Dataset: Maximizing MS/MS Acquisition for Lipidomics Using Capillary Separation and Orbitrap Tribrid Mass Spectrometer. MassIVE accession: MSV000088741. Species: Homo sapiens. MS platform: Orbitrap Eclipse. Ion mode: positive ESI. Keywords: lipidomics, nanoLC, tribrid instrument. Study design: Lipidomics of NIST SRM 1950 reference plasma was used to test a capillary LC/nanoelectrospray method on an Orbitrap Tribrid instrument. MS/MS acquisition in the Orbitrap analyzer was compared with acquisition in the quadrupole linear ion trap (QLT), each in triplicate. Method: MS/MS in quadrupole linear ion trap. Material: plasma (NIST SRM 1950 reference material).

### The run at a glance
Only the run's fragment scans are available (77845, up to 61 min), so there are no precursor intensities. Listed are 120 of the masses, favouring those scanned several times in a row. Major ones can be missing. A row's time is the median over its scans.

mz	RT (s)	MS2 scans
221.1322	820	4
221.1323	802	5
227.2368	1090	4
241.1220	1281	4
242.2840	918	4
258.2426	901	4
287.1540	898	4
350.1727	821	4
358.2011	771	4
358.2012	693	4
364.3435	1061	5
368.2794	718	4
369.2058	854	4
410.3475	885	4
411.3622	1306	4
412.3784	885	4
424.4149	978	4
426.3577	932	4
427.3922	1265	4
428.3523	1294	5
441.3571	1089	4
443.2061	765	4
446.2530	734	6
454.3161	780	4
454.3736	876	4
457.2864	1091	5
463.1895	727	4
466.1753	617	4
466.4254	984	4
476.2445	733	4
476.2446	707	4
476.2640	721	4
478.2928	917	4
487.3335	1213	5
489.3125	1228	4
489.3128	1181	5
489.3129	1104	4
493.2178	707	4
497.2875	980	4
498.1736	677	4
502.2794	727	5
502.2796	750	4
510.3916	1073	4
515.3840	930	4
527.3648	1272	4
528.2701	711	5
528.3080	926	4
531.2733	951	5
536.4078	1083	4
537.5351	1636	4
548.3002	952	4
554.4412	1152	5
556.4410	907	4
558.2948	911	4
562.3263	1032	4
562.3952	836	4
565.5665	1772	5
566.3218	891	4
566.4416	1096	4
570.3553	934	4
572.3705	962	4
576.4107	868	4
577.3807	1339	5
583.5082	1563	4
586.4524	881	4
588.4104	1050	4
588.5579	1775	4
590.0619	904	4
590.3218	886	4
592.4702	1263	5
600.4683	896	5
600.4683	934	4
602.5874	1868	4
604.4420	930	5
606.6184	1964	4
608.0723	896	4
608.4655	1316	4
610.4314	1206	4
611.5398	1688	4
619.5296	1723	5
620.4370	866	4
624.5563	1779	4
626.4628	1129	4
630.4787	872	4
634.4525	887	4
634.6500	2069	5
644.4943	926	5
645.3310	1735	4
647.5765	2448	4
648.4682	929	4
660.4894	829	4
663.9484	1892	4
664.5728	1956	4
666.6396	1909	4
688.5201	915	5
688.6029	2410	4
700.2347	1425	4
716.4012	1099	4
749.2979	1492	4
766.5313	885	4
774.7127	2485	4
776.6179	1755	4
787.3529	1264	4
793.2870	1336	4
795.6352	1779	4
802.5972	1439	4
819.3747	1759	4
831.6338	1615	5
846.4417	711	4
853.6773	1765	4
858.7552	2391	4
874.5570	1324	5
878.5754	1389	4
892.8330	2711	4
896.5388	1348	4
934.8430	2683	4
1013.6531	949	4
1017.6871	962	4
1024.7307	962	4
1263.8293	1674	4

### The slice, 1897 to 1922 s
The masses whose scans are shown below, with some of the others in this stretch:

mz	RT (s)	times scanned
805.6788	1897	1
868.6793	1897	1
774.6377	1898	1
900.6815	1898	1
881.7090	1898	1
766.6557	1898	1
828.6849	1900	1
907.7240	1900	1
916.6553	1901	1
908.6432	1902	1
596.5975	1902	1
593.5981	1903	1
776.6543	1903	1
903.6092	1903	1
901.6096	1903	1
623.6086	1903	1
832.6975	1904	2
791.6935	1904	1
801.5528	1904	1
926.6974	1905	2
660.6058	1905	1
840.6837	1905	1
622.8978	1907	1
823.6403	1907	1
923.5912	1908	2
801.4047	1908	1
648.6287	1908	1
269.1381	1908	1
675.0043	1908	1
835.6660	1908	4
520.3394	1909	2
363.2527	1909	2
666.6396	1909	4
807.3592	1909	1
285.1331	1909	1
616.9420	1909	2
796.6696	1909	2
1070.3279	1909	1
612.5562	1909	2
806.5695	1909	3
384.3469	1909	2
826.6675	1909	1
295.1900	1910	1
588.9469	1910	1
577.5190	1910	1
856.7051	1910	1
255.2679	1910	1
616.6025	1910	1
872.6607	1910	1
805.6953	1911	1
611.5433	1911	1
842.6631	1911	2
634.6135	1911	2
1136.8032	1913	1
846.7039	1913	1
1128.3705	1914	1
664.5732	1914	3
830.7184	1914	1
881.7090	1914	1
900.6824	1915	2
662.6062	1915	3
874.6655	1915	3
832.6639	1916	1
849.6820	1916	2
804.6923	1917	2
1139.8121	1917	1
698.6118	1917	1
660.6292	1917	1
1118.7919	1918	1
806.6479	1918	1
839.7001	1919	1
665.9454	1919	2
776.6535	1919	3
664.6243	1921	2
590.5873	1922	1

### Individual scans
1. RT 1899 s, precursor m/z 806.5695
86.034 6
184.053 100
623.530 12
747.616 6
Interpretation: Best ion formula, uncertain: C46H81NO8P+.

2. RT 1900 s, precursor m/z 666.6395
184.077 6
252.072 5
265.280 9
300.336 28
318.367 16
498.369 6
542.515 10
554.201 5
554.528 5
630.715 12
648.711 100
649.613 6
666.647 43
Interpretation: Best ion formula, uncertain: C42H84NO4+. Much of the strong signal is not assigned to this ion.

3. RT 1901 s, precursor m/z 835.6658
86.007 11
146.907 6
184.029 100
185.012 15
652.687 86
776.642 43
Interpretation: Ion C47H93N2NaO6P+, likely [M+Na]+ of C47H93N2O6P; structure open. (p = 0.89) Class: Sphingolipids. This scan alone may not settle the call.

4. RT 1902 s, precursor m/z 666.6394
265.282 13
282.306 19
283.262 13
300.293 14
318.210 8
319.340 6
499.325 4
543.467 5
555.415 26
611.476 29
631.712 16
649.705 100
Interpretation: Best ion formula, uncertain: C42H84NO4+. Much of the strong signal is not assigned to this ion.

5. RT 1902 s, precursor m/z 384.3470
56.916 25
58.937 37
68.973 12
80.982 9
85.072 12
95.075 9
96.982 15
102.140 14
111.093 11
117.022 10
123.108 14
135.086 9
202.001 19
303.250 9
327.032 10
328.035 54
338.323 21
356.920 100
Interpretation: Best ion formula, uncertain: C23H46NO3+. Much of the strong signal is not assigned to this ion.

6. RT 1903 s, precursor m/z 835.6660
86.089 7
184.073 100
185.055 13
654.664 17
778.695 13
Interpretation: Composition C47H93N2NaO6P+; not identified further. (p = 0.93) Class: Sphingolipids. This scan alone may not settle the call.

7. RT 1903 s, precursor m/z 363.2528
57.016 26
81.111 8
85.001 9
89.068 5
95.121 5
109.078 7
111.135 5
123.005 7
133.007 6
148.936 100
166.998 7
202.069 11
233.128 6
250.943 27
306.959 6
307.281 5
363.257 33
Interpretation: Composition C22H35O4+; not identified further. This scan alone may not settle the call. Much of the strong signal is not assigned to this ion.

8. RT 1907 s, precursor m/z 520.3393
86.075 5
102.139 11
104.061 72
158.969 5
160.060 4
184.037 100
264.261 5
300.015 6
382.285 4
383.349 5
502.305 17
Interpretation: Ion C26H51NO7P+, likely [M+H]+ of C26H50NO7P; structure open. (p = 0.73). Class: Glycerophospholipids. This scan alone may not settle the call.
Peak assignments: m/z 104.061 C8H8+•; m/z 158.969 CH4O7P+; m/z 160.060 C6H10NO4+; m/z 184.037 C4H11NO5P+; m/z 502.305 C26H47O7P+•

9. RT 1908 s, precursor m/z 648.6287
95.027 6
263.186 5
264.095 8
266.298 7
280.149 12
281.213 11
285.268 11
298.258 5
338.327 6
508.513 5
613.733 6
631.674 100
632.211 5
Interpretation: Best ion formula, uncertain: C42H82NO3+. This scan alone may not settle the call. Much of the strong signal is not assigned to this ion.

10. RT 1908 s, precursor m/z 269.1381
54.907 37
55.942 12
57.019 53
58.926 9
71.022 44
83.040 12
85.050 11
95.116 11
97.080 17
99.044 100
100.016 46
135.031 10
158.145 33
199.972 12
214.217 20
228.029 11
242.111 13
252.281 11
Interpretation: Best ion formula, uncertain: C14H21O5+. Much of the strong signal is not assigned to this ion.

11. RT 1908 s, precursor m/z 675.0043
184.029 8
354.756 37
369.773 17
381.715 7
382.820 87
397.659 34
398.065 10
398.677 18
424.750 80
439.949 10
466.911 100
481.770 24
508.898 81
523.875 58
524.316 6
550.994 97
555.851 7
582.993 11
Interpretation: Likely inorganic or metal-containing ion. (p = 0.65)

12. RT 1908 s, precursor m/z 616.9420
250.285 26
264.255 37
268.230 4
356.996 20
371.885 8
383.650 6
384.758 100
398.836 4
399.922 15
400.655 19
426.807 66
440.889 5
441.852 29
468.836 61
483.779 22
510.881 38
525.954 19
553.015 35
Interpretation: Likely inorganic or metal-containing ion. (p = 0.65)

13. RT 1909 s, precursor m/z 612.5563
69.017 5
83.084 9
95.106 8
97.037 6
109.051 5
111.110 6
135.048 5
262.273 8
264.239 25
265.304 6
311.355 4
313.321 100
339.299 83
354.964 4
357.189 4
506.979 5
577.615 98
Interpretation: Best ion formula, uncertain: C37H74NO5+. This scan alone may not settle the call. Much of the strong signal is not assigned to this ion.

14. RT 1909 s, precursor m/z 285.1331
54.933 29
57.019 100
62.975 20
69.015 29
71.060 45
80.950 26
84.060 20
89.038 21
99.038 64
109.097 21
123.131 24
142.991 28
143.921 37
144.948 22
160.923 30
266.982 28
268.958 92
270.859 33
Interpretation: No formula scored well. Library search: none.

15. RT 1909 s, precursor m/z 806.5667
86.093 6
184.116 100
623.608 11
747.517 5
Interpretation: Best ion formula, uncertain: C44H82NNaO8P+. Much of the strong signal is not assigned to this ion.

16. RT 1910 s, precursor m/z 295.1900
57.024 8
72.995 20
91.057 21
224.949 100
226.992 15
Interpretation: Likely siloxane background ion. This scan alone may not settle the call. (p = 0.93)

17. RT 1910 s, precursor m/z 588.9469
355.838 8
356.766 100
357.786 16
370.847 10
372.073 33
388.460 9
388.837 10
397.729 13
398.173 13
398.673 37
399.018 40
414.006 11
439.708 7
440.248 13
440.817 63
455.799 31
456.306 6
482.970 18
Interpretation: Likely inorganic or metal-containing ion. (p = 0.65)

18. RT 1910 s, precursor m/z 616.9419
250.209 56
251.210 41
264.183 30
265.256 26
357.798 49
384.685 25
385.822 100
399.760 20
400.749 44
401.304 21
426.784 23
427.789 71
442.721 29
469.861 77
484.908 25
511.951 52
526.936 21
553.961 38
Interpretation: Likely inorganic or metal-containing ion. (p = 0.65)

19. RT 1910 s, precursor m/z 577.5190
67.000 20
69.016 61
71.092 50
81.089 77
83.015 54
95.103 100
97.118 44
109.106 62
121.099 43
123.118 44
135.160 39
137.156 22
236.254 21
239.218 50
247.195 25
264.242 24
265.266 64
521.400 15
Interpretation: Best ion formula, uncertain: C37H69O4+.

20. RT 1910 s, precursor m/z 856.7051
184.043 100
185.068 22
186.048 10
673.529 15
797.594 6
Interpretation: A weak lead: PC O-42:3, C50H96NO7P, [M+H]+. The selected precursor is its M+2 isotope peak. (p = 0.58)

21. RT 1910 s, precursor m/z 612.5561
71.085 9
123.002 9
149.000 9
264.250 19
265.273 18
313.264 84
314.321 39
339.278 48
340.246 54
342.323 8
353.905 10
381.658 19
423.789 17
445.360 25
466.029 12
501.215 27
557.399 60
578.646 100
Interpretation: Best ion formula, uncertain: C37H74NO5+. Much of the strong signal is not assigned to this ion.

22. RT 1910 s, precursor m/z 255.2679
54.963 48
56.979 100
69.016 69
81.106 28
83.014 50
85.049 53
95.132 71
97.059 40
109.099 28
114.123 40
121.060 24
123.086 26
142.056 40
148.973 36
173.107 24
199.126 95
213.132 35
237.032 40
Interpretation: No formula scored well. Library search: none.

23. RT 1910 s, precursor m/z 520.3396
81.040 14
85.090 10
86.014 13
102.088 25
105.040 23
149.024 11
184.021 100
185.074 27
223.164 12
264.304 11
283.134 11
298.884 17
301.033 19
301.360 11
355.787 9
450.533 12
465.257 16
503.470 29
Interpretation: Composition C26H51NO7P+; not identified further. This scan alone may not settle the call. Much of the strong signal is not assigned to this ion.

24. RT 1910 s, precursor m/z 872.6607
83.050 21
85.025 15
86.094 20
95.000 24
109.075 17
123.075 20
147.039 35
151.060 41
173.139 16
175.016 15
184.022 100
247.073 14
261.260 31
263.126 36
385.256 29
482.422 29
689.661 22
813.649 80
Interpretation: No formula scored well. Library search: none.

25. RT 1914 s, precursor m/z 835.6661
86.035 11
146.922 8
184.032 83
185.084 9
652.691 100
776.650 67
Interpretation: Composition C47H93N2NaO6P+; not identified further. This scan alone may not settle the call.

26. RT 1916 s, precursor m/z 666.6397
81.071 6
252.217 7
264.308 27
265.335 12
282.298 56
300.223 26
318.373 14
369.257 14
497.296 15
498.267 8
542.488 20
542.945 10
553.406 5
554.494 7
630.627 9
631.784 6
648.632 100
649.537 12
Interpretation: Best ion formula, uncertain: C42H84NO4+.

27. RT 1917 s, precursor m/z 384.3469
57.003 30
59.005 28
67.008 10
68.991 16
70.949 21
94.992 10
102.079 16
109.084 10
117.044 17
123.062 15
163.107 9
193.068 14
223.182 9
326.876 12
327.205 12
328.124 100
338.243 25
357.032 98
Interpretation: No formula scored well. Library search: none.

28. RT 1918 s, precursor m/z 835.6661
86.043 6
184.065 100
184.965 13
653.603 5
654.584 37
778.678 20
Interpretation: Ion C47H93N2NaO6P+, likely [M+Na]+ of C47H93N2O6P; structure open. (p = 0.85) Class: Sphingolipids. This scan alone may not settle the call.

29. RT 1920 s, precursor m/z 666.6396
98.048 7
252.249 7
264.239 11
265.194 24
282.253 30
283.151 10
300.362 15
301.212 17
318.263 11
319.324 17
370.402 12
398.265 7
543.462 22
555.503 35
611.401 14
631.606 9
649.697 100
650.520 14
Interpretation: Best ion formula, uncertain: C42H84NO4+. Much of the strong signal is not assigned to this ion.

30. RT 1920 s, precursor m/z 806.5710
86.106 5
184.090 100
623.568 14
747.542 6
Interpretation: Best ion formula, uncertain: C46H81NO8P+. This scan alone may not settle the call.

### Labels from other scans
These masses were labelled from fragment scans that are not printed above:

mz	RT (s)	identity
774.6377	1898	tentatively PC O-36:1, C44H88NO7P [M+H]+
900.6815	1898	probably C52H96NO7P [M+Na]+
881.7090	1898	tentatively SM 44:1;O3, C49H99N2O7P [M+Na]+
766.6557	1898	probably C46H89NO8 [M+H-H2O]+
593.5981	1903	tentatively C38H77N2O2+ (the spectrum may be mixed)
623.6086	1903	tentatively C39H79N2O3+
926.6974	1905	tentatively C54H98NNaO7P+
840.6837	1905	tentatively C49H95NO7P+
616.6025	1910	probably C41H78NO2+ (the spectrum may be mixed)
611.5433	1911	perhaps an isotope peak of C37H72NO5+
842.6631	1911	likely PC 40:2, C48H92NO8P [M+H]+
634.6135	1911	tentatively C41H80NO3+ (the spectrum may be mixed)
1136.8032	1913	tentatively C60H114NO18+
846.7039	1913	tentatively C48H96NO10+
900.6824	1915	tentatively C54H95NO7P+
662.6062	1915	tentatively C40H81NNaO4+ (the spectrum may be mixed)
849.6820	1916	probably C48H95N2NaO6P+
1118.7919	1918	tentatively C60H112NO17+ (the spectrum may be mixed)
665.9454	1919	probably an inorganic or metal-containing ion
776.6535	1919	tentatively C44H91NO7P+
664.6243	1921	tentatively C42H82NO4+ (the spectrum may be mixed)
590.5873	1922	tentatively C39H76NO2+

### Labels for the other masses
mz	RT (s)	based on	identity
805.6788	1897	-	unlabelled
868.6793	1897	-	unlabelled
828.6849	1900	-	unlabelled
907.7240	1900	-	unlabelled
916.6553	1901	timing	probably [M+K]+ of the molecule that gives 900.6815 (C52H96NO7P)
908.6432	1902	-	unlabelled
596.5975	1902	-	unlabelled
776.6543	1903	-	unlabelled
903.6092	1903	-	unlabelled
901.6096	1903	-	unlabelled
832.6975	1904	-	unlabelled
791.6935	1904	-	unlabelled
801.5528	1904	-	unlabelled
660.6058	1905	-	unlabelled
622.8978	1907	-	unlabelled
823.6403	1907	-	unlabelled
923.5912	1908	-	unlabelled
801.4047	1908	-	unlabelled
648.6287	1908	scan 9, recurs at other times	tentatively C42H82NO3+ (the spectrum may be mixed) (perhaps background, or a peak's tail)
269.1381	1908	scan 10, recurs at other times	tentatively C14H21O5+ (the spectrum may be mixed) (perhaps background, or a peak's tail)
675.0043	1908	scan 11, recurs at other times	probably an inorganic or metal-containing ion (perhaps background, or a peak's tail)
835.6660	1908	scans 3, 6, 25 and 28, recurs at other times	probably C47H93N2O6P [M+Na]+ (perhaps background, or a peak's tail)
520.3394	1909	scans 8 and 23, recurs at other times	probably C26H50NO7P [M+H]+ (perhaps background, or a peak's tail)
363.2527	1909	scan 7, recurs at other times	probably C22H35O4+ (the spectrum may be mixed) (perhaps background, or a peak's tail)
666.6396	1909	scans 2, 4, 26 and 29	tentatively C42H84NO4+ (the spectrum may be mixed)
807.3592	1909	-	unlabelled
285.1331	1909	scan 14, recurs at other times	unlabelled (perhaps background, or a peak's tail)
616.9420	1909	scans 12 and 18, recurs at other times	probably an inorganic or metal-containing ion (perhaps background, or a peak's tail)
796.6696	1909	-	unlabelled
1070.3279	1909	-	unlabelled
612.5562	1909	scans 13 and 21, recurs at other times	tentatively C37H74NO5+ (the spectrum may be mixed) (perhaps background, or a peak's tail)
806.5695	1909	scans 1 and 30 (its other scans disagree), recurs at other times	tentatively C46H81NO8P+ (perhaps background, or a peak's tail)
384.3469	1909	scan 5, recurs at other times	tentatively C23H46NO3+ (the spectrum may be mixed) (perhaps background, or a peak's tail)
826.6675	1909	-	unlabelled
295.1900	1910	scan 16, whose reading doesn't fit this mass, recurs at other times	unlabelled (perhaps background, or a peak's tail)
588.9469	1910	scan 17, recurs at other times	probably an inorganic or metal-containing ion (perhaps background, or a peak's tail)
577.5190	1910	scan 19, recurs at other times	tentatively C37H69O4+ (perhaps background, or a peak's tail)
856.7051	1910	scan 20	perhaps an isotope peak of C50H97NO7P+
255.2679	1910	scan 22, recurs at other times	unlabelled (perhaps background, or a peak's tail)
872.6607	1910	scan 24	unlabelled
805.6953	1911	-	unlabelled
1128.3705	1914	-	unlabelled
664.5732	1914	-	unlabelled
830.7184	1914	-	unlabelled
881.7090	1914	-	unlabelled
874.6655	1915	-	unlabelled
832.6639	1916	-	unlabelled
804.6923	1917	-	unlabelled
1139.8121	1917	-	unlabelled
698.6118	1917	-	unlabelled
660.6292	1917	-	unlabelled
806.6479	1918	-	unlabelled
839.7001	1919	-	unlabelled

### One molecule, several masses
- At 1898 s, 2 masses probably come from one molecule, C52H96NO7P: 900.6815 [M+Na]+ and 916.6553 [M+K]+.